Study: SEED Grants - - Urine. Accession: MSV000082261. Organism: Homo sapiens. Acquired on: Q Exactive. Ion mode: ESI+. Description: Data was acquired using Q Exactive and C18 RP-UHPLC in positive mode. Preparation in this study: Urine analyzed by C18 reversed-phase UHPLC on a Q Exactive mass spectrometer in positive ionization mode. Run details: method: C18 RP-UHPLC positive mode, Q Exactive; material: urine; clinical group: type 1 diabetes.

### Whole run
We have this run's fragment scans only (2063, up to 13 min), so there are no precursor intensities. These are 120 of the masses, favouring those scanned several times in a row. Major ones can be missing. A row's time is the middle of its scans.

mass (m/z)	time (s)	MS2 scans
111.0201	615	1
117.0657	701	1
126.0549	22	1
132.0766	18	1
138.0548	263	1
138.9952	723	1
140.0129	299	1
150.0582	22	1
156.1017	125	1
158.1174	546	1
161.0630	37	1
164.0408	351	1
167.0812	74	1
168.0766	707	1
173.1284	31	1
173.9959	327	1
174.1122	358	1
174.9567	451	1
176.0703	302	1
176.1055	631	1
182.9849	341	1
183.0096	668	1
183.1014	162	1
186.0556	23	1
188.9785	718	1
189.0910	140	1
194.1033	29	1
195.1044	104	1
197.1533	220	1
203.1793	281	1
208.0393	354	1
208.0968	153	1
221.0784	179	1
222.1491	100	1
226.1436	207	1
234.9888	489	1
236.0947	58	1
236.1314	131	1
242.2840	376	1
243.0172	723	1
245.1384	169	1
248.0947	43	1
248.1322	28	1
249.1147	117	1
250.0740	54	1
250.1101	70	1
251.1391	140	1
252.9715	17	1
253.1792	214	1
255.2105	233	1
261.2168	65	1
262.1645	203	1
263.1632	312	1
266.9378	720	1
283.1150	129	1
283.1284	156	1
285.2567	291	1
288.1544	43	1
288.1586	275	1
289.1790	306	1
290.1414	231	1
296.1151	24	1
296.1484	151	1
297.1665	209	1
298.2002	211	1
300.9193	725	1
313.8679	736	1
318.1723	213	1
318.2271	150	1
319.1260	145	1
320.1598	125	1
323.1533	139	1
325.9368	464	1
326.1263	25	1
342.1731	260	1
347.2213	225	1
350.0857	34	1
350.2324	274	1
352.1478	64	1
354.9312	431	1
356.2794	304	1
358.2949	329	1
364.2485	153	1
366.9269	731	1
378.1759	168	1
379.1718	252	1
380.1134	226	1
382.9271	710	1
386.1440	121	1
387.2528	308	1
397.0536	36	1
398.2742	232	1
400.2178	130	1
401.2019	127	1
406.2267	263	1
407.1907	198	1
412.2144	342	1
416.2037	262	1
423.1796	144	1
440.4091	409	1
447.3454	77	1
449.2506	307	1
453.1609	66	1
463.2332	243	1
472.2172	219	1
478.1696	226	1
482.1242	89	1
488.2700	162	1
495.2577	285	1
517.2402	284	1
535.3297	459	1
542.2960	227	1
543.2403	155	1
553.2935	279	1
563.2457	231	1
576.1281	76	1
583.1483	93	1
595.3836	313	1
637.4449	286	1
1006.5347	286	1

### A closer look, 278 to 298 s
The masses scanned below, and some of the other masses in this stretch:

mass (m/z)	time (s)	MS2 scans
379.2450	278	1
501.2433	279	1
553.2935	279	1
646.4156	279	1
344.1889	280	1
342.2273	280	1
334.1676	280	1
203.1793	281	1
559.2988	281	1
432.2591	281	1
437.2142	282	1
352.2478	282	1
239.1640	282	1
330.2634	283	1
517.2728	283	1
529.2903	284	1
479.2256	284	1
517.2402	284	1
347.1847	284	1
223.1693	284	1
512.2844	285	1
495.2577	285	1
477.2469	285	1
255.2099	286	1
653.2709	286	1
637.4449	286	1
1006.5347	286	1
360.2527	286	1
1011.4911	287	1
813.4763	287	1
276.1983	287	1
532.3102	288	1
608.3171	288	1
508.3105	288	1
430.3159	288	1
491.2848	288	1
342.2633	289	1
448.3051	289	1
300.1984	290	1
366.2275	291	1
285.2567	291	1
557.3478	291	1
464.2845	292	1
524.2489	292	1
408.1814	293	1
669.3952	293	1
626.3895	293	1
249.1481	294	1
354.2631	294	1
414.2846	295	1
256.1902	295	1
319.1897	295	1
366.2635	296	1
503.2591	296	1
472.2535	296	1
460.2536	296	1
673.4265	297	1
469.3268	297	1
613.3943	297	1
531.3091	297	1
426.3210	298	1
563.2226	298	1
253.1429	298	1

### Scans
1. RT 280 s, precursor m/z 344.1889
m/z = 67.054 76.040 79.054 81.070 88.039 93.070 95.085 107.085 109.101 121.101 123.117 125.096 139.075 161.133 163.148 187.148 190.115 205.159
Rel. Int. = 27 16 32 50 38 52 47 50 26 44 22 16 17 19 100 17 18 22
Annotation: Ion formula probably C17H30NO4S+.
Peak formulas, by exact mass: 67.054 C5H7+; 76.040 C2H6NO2+; 79.054 C6H7+; 81.070 C6H9+; 88.039 C3H6NO2+; 93.070 C7H9+; 95.085 C7H11+; 107.085 C8H11+; 109.101 C8H13+; 121.101 C9H13+; 123.117 C9H15+; 125.096 C8H13O+; 139.075 C8H11O2+; 161.133 C12H17+; 163.148 C12H19+; 187.148 C14H19+; 205.159 C14H21O+

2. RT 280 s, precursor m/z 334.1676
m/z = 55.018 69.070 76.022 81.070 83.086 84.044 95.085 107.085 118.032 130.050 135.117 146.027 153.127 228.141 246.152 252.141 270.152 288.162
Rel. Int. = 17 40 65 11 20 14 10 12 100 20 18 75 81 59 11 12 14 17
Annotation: Likely formula C15H27NO5S ([M+H]+, ion C15H28NO5S+). Class: Carboxylic acids and derivatives.
Peak formulas, by exact mass: 55.018 C3H3O+; 69.070 C5H9+; 76.022 C2H6NS+; 81.070 C6H9+; 83.086 C6H11+; 84.044 C4H6NO+; 95.085 C7H11+; 107.085 C8H11+; 118.032 C4H8NOS+; 130.050 C5H8NO3+; 135.117 C10H15+; 146.027 C5H8NO2S+; 153.127 C10H17O+; 228.141 C12H22NOS+; 246.152 C12H24NO2S+ (loss of C3H4O3); 252.141 C14H22NOS+; 270.152 C14H24NO2S+ (loss of CH2O2 + H2O); 288.162 C14H26NO3S+ (loss of CH2O2)
Candidates for C15H27NO5S [M+H]+, with the chance of each: CCCCCCCC(CC(=O)O)SCC(NC(C)=O)C(=O)O (in silico), p=11%; CCCCCCCC(O)CC(=O)SCC(NC(C)=O)C(=O)O (in silico), p=4%; other, p=85%

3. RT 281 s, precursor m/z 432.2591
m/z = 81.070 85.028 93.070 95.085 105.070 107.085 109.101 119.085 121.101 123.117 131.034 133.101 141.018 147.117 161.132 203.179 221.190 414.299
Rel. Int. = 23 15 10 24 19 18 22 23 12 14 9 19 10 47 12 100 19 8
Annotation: Likely formula C21H34O8 ([M+NH4]+, ion C21H38NO8+).
Peak formulas, by exact mass: 81.070 C6H9+; 85.028 C4H5O2+; 93.070 C7H9+; 95.085 C7H11+; 105.070 C8H9+; 107.085 C8H11+; 109.101 C8H13+; 119.085 C9H11+; 121.101 C9H13+; 123.117 C9H15+; 131.034 C5H7O4+; 133.101 C10H13+; 141.018 C6H5O4+; 147.117 C11H15+; 161.132 C12H17+; 203.179 C15H23+; 221.190 C15H25O+

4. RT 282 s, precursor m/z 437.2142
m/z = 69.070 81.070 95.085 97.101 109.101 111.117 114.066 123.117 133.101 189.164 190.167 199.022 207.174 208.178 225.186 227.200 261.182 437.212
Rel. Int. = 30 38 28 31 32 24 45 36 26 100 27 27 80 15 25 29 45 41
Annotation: Comes out with scan 3, and the two masses fit one molecule, C21H34O8, as [M+NH4]+ there and [M+Na]+ here. So this ion is probably C21H34NaO8+.
Peak formulas, by exact mass: 69.070 C5H9+; 81.070 C6H9+; 95.085 C7H11+; 97.101 C7H13+; 109.101 C8H13+; 111.117 C8H15+; 123.117 C9H15+; 133.101 C10H13+; 189.164 C14H21+; 199.022 C6H8NaO6+; 207.174 C14H23O+; 225.186 C14H25O2+; 227.200 C14H27O2+; 261.182 C15H26NaO2+; 437.212 precursor

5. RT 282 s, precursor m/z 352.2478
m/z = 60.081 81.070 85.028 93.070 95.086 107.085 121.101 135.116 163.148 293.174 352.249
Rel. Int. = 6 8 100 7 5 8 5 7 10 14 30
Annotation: Lipid: CAR 13:3 (C20H33NO4, [M+H]+).
Peak formulas, by exact mass: 60.081 C3H10N+; 81.070 C6H9+; 85.028 C4H5O2+; 93.070 C7H9+; 95.086 C7H11+; 107.085 C8H11+; 121.101 C9H13+; 135.116 C10H15+; 163.148 C12H19+; 293.174 C17H25O4+ (loss of C3H9N); 352.249 precursor

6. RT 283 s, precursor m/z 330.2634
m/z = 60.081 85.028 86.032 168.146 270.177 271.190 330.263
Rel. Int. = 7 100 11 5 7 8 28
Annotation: Fragments are those of a acylcarnitine. Mass fits CAR 11:0, C18H35NO4, as [M+H]+.
Peak formulas, by exact mass: 60.081 C3H10N+; 85.028 C4H5O2+; 271.190 C15H27O4+ (loss of C3H9N); 330.263 precursor

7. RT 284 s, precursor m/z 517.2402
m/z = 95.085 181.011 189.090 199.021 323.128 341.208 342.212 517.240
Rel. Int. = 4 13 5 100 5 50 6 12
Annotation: Likely formula C26H38O9 ([M+Na]+, ion C26H38NaO9+).
Peak formulas, by exact mass: 95.085 C7H11+; 181.011 C6H6NaO5+; 189.090 C12H13O2+; 199.021 C6H8NaO6+; 341.208 C20H30NaO3+; 517.240 precursor

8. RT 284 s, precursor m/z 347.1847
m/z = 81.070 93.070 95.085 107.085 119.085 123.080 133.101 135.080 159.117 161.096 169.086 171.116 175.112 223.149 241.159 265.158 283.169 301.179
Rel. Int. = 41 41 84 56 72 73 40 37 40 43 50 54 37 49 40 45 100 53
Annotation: The ion is C20H27O5+.
Peak formulas, by exact mass: 81.070 C6H9+; 93.070 C7H9+; 95.085 C7H11+; 107.085 C8H11+; 119.085 C9H11+; 123.080 C8H11O+; 133.101 C10H13+; 135.080 C9H11O+; 159.117 C12H15+; 161.096 C11H13O+; 169.086 C9H13O3+; 171.116 C13H15+; 175.112 C12H15O+; 241.159 C17H21O+; 265.158 C19H21O+; 283.169 C19H23O2+ (loss of CH2O2 + H2O); 301.179 C19H25O3+ (loss of CH2O2)

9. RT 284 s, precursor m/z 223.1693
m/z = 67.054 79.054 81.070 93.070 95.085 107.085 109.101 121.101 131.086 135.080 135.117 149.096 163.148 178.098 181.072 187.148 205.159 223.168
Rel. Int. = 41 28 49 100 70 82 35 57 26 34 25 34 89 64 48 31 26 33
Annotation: The ion is C14H23O2+.
Peak formulas, by exact mass: 67.054 C5H7+; 79.054 C6H7+; 81.070 C6H9+; 93.070 C7H9+; 95.085 C7H11+; 107.085 C8H11+; 109.101 C8H13+; 121.101 C9H13+; 135.080 C9H11O+ (loss of C5H12O); 135.117 C10H15+ (loss of C4H8O2); 149.096 C10H13O+ (loss of C4H10O); 163.148 C12H19+ (loss of C2H4O2); 187.148 C14H19+ (loss of 2 H2O); 205.159 C14H21O+ (loss of H2O); 223.168 precursor

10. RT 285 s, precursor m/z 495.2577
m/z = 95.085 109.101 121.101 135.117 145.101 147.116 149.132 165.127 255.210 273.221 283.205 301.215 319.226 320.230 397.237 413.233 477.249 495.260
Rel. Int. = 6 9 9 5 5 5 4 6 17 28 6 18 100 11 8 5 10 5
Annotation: Elutes with scan 7, and the two masses fit one molecule, C26H38O9, as [M+Na]+ there and [M+H]+ here. That would make the ion C26H39O9+.
Peak formulas, by exact mass: 95.085 C7H11+; 109.101 C8H13+; 121.101 C9H13+; 135.117 C10H15+; 145.101 C11H13+; 147.116 C11H15+; 149.132 C11H17+; 165.127 C11H17O+; 255.210 C19H27+; 273.221 C19H29O+; 283.205 C20H27O+; 301.215 C20H29O2+; 319.226 C20H31O3+; 397.237 C25H33O4+; 413.233 C25H33O5+; 477.249 C26H37O8+ (loss of H2O); 495.260 precursor

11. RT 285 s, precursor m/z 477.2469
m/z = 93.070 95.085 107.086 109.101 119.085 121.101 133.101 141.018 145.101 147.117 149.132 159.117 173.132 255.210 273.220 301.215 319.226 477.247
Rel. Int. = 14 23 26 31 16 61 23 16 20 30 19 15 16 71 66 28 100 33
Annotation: The ion is C26H37O8+.
Peak formulas, by exact mass: 93.070 C7H9+; 95.085 C7H11+; 107.086 C8H11+; 109.101 C8H13+; 119.085 C9H11+; 121.101 C9H13+; 133.101 C10H13+; 141.018 C6H5O4+; 145.101 C11H13+; 147.117 C11H15+; 149.132 C11H17+; 159.117 C12H15+; 173.132 C13H17+; 255.210 C19H27+; 273.220 C19H29O+; 301.215 C20H29O2+; 319.226 C20H31O3+; 477.247 precursor

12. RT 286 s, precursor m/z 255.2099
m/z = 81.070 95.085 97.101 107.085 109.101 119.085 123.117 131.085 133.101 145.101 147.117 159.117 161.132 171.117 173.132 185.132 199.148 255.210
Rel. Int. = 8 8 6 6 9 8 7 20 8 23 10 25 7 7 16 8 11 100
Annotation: The ion is C19H27+.
Peak formulas, by exact mass: 81.070 C6H9+; 95.085 C7H11+; 97.101 C7H13+; 107.085 C8H11+; 109.101 C8H13+; 119.085 C9H11+; 123.117 C9H15+; 131.085 C10H11+; 133.101 C10H13+; 145.101 C11H13+; 147.117 C11H15+; 159.117 C12H15+ (loss of C7H12); 161.132 C12H17+ (loss of C7H10); 171.117 C13H15+ (loss of C6H12); 173.132 C13H17+ (loss of C6H10); 185.132 C14H17+ (loss of C5H10); 199.148 C15H19+ (loss of C4H8); 255.210 precursor

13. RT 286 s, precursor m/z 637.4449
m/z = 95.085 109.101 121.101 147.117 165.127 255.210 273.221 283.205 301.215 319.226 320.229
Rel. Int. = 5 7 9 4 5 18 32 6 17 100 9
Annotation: The ion is C40H61O6+.
Peak formulas, by exact mass: 95.085 C7H11+; 109.101 C8H13+; 121.101 C9H13+; 147.117 C11H15+; 165.127 C11H17O+; 255.210 C19H27+; 273.221 C19H29O+; 283.205 C20H27O+; 301.215 C20H29O2+; 319.226 C20H31O3+

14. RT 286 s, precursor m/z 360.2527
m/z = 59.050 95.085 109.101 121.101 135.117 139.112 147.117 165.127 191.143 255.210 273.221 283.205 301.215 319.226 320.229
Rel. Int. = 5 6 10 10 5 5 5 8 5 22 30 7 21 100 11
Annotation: The ion is C22H34NO3+.
Peak formulas, by exact mass: 59.050 C3H7O+; 95.085 C7H11+; 109.101 C8H13+; 121.101 C9H13+; 135.117 C10H15+; 139.112 C9H15O+; 147.117 C11H15+; 165.127 C11H17O+; 191.143 C13H19O+; 255.210 C19H27+; 273.221 C19H29O+ (loss of C3H5NO2); 283.205 C20H27O+ (loss of C2H7NO2); 301.215 C20H29O2+ (loss of C2H5NO); 319.226 C20H31O3+ (loss of C2H3N)

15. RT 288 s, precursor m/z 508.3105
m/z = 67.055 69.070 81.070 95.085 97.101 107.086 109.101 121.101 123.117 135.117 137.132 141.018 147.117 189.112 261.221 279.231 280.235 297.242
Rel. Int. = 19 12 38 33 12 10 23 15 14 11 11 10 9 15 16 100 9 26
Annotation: Likely formula C24H42O10 ([M+NH4]+, ion C24H46NO10+). Class: Fatty Acyls.
Peak formulas, by exact mass: 67.055 C5H7+; 69.070 C5H9+; 81.070 C6H9+; 95.085 C7H11+; 97.101 C7H13+; 107.086 C8H11+; 109.101 C8H13+; 121.101 C9H13+; 123.117 C9H15+; 135.117 C10H15+; 137.132 C10H17+; 141.018 C6H5O4+; 147.117 C11H15+; 189.112 C9H17O4+; 261.221 C18H29O+; 279.231 C18H31O2+; 297.242 C18H33O3+
Candidates for C24H42O10 [M+NH4]+, with the chance of each: 12-Hydroxy-13-O-glucuronoside-octadec-9Z-enoate, CCCCCC(O)C(CC=CCCCCCCCC(=O)O)OC1OC(C(=O)O)C(O)C(O)C1O, p=11%; 12-O-Glucuronoside-13-hydroxyoctadec-9Z-enoate, CCCCCC(OC1OC(C(=O)O)C(O)C(O)C1O)C(O)CC=CCCCCCCCC(=O)O, p=11%; 9-Hydroxy-10-O-glucuronoside-12Z-octadecenoate, CCCCCC=CCC(OC1OC(C(=O)O)C(O)C(O)C1O)C(O)CCCCCCCC(=O)O, p=6%; 10-Hydroxy-octadec-12Z-enoate-9-glucuronide, CCCCCC=CCC(O)C(CCCCCCCC(=O)O)OC1OC(C(=O)O)C(O)C(O)C1O, p=4%; other, p=68%

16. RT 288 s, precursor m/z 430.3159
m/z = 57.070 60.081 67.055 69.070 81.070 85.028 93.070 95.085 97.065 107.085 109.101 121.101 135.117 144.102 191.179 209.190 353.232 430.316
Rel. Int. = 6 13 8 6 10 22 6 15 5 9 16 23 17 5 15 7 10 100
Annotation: CAR 16:1;O2, C23H43NO6, [M+H]+; acylcarnitine by its class-specific fragments.
Peak formulas, by exact mass: 57.070 C4H9+; 60.081 C3H10N+; 67.055 C5H7+; 69.070 C5H9+; 81.070 C6H9+; 85.028 C4H5O2+; 93.070 C7H9+; 95.085 C7H11+; 97.065 C6H9O+; 107.085 C8H11+; 109.101 C8H13+; 121.101 C9H13+; 135.117 C10H15+; 144.102 C7H14NO2+; 191.179 C14H23+; 209.190 C14H25O+; 353.232 C20H33O5+; 430.316 precursor

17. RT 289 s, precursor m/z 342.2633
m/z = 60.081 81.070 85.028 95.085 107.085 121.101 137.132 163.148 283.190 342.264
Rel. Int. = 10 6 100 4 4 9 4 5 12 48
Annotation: Fragments are those of a acylcarnitine. Mass fits CAR 12:1, C19H35NO4, as [M+H]+.
Peak formulas, by exact mass: 60.081 C3H10N+; 81.070 C6H9+; 85.028 C4H5O2+; 95.085 C7H11+; 107.085 C8H11+; 121.101 C9H13+; 137.132 C10H17+; 163.148 C12H19+; 283.190 C16H27O4+ (loss of C3H9N); 342.264 precursor

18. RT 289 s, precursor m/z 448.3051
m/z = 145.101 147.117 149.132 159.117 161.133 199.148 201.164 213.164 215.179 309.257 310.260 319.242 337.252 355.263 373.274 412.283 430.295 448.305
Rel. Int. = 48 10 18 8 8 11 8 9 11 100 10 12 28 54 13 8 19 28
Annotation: The ion is C26H42NO5+. Class: Steroids and steroid derivatives.
Peak formulas, by exact mass: 145.101 C11H13+; 147.117 C11H15+; 149.132 C11H17+; 159.117 C12H15+; 161.133 C12H17+; 199.148 C15H19+; 201.164 C15H21+; 213.164 C16H21+; 215.179 C16H23+; 309.257 C23H33+; 319.242 C24H31+; 337.252 C24H33O+; 355.263 C24H35O2+ (loss of C2H7NO3); 373.274 C24H37O3+ (loss of C2H5NO2); 412.283 C26H38NO3+ (loss of 2 H2O); 430.295 C26H40NO4+ (loss of H2O); 448.305 precursor

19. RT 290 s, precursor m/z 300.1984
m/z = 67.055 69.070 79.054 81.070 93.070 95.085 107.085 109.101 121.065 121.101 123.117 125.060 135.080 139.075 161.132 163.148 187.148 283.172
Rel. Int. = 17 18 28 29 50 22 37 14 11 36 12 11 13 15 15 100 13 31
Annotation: The ion is C16H30NO2S+.
Peak formulas, by exact mass: 67.055 C5H7+; 69.070 C5H9+; 79.054 C6H7+; 81.070 C6H9+; 93.070 C7H9+; 95.085 C7H11+; 107.085 C8H11+; 109.101 C8H13+; 121.065 C8H9O+; 121.101 C9H13+; 123.117 C9H15+; 125.060 C7H9O2+; 135.080 C9H11O+; 139.075 C8H11O2+; 161.132 C12H17+; 163.148 C12H19+; 187.148 C14H19+; 283.172 C16H27O2S+ (loss of NH3)

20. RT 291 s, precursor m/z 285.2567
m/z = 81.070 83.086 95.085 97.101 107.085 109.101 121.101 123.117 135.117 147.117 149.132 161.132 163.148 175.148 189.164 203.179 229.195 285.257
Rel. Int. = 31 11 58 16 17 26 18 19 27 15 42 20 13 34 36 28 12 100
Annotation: The ion is C21H33+.
Peak formulas, by exact mass: 81.070 C6H9+; 83.086 C6H11+; 95.085 C7H11+; 97.101 C7H13+; 107.085 C8H11+; 109.101 C8H13+; 121.101 C9H13+; 123.117 C9H15+; 135.117 C10H15+; 147.117 C11H15+; 149.132 C11H17+; 161.132 C12H17+; 163.148 C12H19+; 175.148 C13H19+; 189.164 C14H21+ (loss of C7H12); 203.179 C15H23+ (loss of C6H10); 229.195 C17H25+ (loss of C4H8); 285.257 precursor

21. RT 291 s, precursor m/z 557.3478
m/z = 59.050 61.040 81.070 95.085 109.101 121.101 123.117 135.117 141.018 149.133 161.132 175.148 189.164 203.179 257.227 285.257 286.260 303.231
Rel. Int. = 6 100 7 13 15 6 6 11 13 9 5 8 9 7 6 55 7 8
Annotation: Small ions: 161.132 C12H17+, 149.133 C11H17+, 135.117 C10H15+, 123.117 C9H15+, 121.101 C9H13+, 109.101 C8H13+, 95.085 C7H11+, 81.070 C6H9+, 59.050 C3H7O+. Formula: undetermined. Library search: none.

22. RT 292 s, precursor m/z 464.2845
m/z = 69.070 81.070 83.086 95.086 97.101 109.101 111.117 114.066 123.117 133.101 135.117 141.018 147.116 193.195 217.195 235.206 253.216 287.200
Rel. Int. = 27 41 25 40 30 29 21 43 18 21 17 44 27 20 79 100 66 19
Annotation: Likely formula C22H38O9 ([M+NH4]+, ion C22H42NO9+).
Peak formulas, by exact mass: 69.070 C5H9+; 81.070 C6H9+; 83.086 C6H11+; 95.086 C7H11+; 97.101 C7H13+; 109.101 C8H13+; 111.117 C8H15+; 123.117 C9H15+; 133.101 C10H13+; 135.117 C10H15+; 141.018 C6H5O4+; 147.116 C11H15+; 193.195 C14H25+; 217.195 C16H25+; 235.206 C16H27O+; 253.216 C16H29O2+; 287.200 C19H27O2+

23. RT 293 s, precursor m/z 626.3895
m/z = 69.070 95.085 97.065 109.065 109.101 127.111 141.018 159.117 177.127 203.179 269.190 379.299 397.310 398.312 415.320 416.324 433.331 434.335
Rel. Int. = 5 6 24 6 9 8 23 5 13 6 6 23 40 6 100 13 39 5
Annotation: Likely formula C33H52O10 ([M+NH4]+, ion C33H56NO10+). Class: Steroids and steroid derivatives.
Peak formulas, by exact mass: 69.070 C5H9+; 95.085 C7H11+; 97.065 C6H9O+; 109.065 C7H9O+; 109.101 C8H13+; 127.111 C8H15O+; 141.018 C6H5O4+; 159.117 C12H15+; 177.127 C12H17O+; 203.179 C15H23+; 269.190 C19H25O+; 397.310 C27H41O2+; 415.320 C27H43O3+; 433.331 C27H45O4+

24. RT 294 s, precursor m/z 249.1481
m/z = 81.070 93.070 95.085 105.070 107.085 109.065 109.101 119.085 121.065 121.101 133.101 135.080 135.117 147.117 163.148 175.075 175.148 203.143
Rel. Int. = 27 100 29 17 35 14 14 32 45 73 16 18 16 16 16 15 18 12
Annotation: Likely formula C15H20O3 ([M+H]+, ion C15H21O3+).
Peak formulas, by exact mass: 81.070 C6H9+; 93.070 C7H9+; 95.085 C7H11+; 105.070 C8H9+; 107.085 C8H11+; 109.065 C7H9O+; 109.101 C8H13+; 119.085 C9H11+; 121.065 C8H9O+; 121.101 C9H13+; 133.101 C10H13+; 135.080 C9H11O+; 135.117 C10H15+; 147.117 C11H15+; 163.148 C12H19+ (loss of C3H2O3); 175.075 C11H11O2+ (loss of C4H10O); 175.148 C13H19+ (loss of C2H2O3); 203.143 C14H19O+ (loss of CH2O2)

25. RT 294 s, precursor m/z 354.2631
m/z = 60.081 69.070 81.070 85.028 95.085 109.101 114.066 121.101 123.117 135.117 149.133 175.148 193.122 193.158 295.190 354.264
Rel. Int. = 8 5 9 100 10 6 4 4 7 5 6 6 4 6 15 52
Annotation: Fragments are those of a acylcarnitine. Mass fits CAR 13:2, C20H35NO4, as [M+H]+.
Peak formulas, by exact mass: 60.081 C3H10N+; 69.070 C5H9+; 81.070 C6H9+; 85.028 C4H5O2+; 95.085 C7H11+; 109.101 C8H13+; 121.101 C9H13+; 123.117 C9H15+; 135.117 C10H15+; 149.133 C11H17+; 175.148 C13H19+; 193.122 C12H17O2+; 193.158 C13H21O+; 295.190 C17H27O4+ (loss of C3H9N); 354.264 precursor

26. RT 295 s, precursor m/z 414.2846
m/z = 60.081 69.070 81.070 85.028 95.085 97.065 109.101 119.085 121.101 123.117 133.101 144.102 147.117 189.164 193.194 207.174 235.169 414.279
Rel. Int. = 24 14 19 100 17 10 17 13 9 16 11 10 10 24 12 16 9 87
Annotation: [M+H]+ of CAR 15:2;O2, C22H39NO6 (rule-based lipid annotation).
Peak formulas, by exact mass: 60.081 C3H10N+; 69.070 C5H9+; 81.070 C6H9+; 85.028 C4H5O2+; 95.085 C7H11+; 97.065 C6H9O+; 109.101 C8H13+; 119.085 C9H11+; 121.101 C9H13+; 123.117 C9H15+; 133.101 C10H13+; 144.102 C7H14NO2+; 147.117 C11H15+; 189.164 C14H21+; 193.194 C14H25+; 207.174 C14H23O+; 235.169 C15H23O2+

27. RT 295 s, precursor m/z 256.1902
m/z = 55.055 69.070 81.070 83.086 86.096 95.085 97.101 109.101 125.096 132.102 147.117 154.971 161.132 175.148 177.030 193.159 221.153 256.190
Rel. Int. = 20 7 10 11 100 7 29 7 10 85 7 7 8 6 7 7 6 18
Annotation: Likely formula C14H25NO3 ([M+H]+, ion C14H26NO3+). Class: Carboxylic acids and derivatives.
Peak formulas, by exact mass: 55.055 C4H7+; 69.070 C5H9+; 81.070 C6H9+; 83.086 C6H11+; 86.096 C5H12N+; 95.085 C7H11+; 97.101 C7H13+; 109.101 C8H13+; 125.096 C8H13O+; 132.102 C6H14NO2+; 147.117 C11H15+; 161.132 C12H17+; 175.148 C13H19+; 193.159 C13H21O+ (loss of CH5NO2); 221.153 C14H21O2+ (loss of H2O + NH3); 256.190 precursor

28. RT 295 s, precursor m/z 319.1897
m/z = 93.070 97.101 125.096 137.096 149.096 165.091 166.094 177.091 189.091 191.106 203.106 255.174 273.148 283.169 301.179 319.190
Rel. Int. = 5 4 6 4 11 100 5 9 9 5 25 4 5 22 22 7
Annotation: The ion is C19H27O4+.
Peak formulas, by exact mass: 93.070 C7H9+; 97.101 C7H13+; 125.096 C8H13O+; 137.096 C9H13O+; 149.096 C10H13O+; 165.091 C10H13O2+; 177.091 C11H13O2+; 189.091 C12H13O2+; 191.106 C12H15O2+; 203.106 C13H15O2+; 255.174 C18H23O+ (loss of CH2O2 + H2O); 273.148 C17H21O3+ (loss of C2H6O); 283.169 C19H23O2+ (loss of 2 H2O); 301.179 C19H25O3+ (loss of H2O); 319.190 precursor

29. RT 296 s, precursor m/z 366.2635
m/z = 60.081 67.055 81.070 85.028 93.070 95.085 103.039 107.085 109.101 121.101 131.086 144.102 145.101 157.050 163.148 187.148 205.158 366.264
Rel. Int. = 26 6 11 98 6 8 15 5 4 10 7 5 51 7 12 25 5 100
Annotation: Fragments are those of a acylcarnitine. Mass fits CAR 14:3, C21H35NO4, as [M+H]+.
Peak formulas, by exact mass: 60.081 C3H10N+; 67.055 C5H7+; 81.070 C6H9+; 85.028 C4H5O2+; 93.070 C7H9+; 95.085 C7H11+; 103.039 C4H7O3+; 107.085 C8H11+; 109.101 C8H13+; 121.101 C9H13+; 131.086 C10H11+; 144.102 C7H14NO2+; 145.101 C11H13+; 157.050 C7H9O4+; 163.148 C12H19+; 187.148 C14H19+; 205.158 C14H21O+; 366.264 precursor

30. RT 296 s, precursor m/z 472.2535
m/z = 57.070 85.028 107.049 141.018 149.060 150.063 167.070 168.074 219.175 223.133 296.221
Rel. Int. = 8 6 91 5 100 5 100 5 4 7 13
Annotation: Likely formula C23H34O9 ([M+NH4]+, ion C23H38NO9+).
Peak formulas, by exact mass: 57.070 C4H9+; 85.028 C4H5O2+; 107.049 C7H7O+; 141.018 C6H5O4+; 149.060 C9H9O2+; 167.070 C9H11O3+; 219.175 C15H23O+; 223.133 C13H19O3+; 296.221 C17H30NO3+
Candidates for C23H34O9 [M+NH4]+, with the chance of each: CC(C)(C)c1cc(CCC(=O)OC2OC(C(=O)O)C(O)C(O)C2O)cc(C(C)(C)C)c1O (in silico), p=19%; other, p=81%

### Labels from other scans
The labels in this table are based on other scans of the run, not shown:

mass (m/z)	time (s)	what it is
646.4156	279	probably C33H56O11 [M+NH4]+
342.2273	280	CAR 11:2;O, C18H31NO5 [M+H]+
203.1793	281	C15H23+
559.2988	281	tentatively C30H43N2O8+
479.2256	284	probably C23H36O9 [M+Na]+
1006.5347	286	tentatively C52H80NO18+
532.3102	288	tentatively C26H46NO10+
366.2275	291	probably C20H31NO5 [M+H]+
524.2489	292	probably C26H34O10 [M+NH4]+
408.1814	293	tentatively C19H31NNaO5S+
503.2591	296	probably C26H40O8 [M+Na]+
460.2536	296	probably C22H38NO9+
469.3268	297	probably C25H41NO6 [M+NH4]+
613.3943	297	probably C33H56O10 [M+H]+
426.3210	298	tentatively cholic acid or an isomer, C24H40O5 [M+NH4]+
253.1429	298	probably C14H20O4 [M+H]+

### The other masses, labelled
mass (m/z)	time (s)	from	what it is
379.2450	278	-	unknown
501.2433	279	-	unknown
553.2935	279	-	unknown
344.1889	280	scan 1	tentatively C17H30NO4S+
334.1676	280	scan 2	probably C15H27NO5S [M+H]+
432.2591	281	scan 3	probably C21H34O8 [M+NH4]+
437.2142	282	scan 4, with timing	probably [M+Na]+ of the molecule that gives 432.2591 (C21H34O8)
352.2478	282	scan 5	CAR 13:3, C20H33NO4 [M+H]+
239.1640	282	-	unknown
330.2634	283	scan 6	CAR 11:0, C18H35NO4 [M+H]+
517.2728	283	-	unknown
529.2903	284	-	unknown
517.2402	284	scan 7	probably C26H38O9 [M+Na]+
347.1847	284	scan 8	C20H27O5+
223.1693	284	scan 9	C14H23O2+
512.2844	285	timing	probably [M+NH4]+ of the molecule that gives 517.2402 (C26H38O9)
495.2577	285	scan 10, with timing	probably [M+H]+ of the molecule that gives 517.2402 (C26H38O9)
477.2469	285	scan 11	C26H37O8+
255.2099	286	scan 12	C19H27+
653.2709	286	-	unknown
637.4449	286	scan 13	C40H61O6+
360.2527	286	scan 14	C22H34NO3+
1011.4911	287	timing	probably [2M+Na]+ of the molecule that gives 517.2402 (C26H38O9)
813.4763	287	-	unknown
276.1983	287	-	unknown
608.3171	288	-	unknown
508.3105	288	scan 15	probably C24H42O10 [M+NH4]+
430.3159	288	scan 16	CAR 16:1;O2, C23H43NO6 [M+H]+
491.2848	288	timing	probably [M+H]+ of the molecule that gives 508.3105 (C24H42O10)
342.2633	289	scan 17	CAR 12:1, C19H35NO4 [M+H]+
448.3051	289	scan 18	C26H42NO5+
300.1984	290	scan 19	C16H30NO2S+
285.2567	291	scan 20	C21H33+
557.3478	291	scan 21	unknown
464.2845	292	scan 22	probably C22H38O9 [M+NH4]+
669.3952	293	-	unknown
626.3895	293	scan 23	probably C33H52O10 [M+NH4]+
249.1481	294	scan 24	probably C15H20O3 [M+H]+
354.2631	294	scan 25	CAR 13:2, C20H35NO4 [M+H]+
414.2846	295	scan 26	CAR 15:2;O2, C22H39NO6 [M+H]+
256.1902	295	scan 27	probably C14H25NO3 [M+H]+
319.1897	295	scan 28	C19H27O4+
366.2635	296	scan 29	CAR 14:3, C21H35NO4 [M+H]+
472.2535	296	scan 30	probably C23H34O9 [M+NH4]+
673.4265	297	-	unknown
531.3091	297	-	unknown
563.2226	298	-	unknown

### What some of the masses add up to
- At 281 s, 2 masses probably come from one molecule, C21H34O8: 432.2591 [M+NH4]+ and 437.2142 [M+Na]+.
- At 284 s, 4 masses probably come from one molecule, C26H38O9: 517.2402 [M+Na]+, 495.2577 [M+H]+, 512.2844 [M+NH4]+ and 1011.4911 [2M+Na]+.
- At 288 s, 2 masses probably come from one molecule, C24H42O10: 508.3105 [M+NH4]+ and 491.2848 [M+H]+.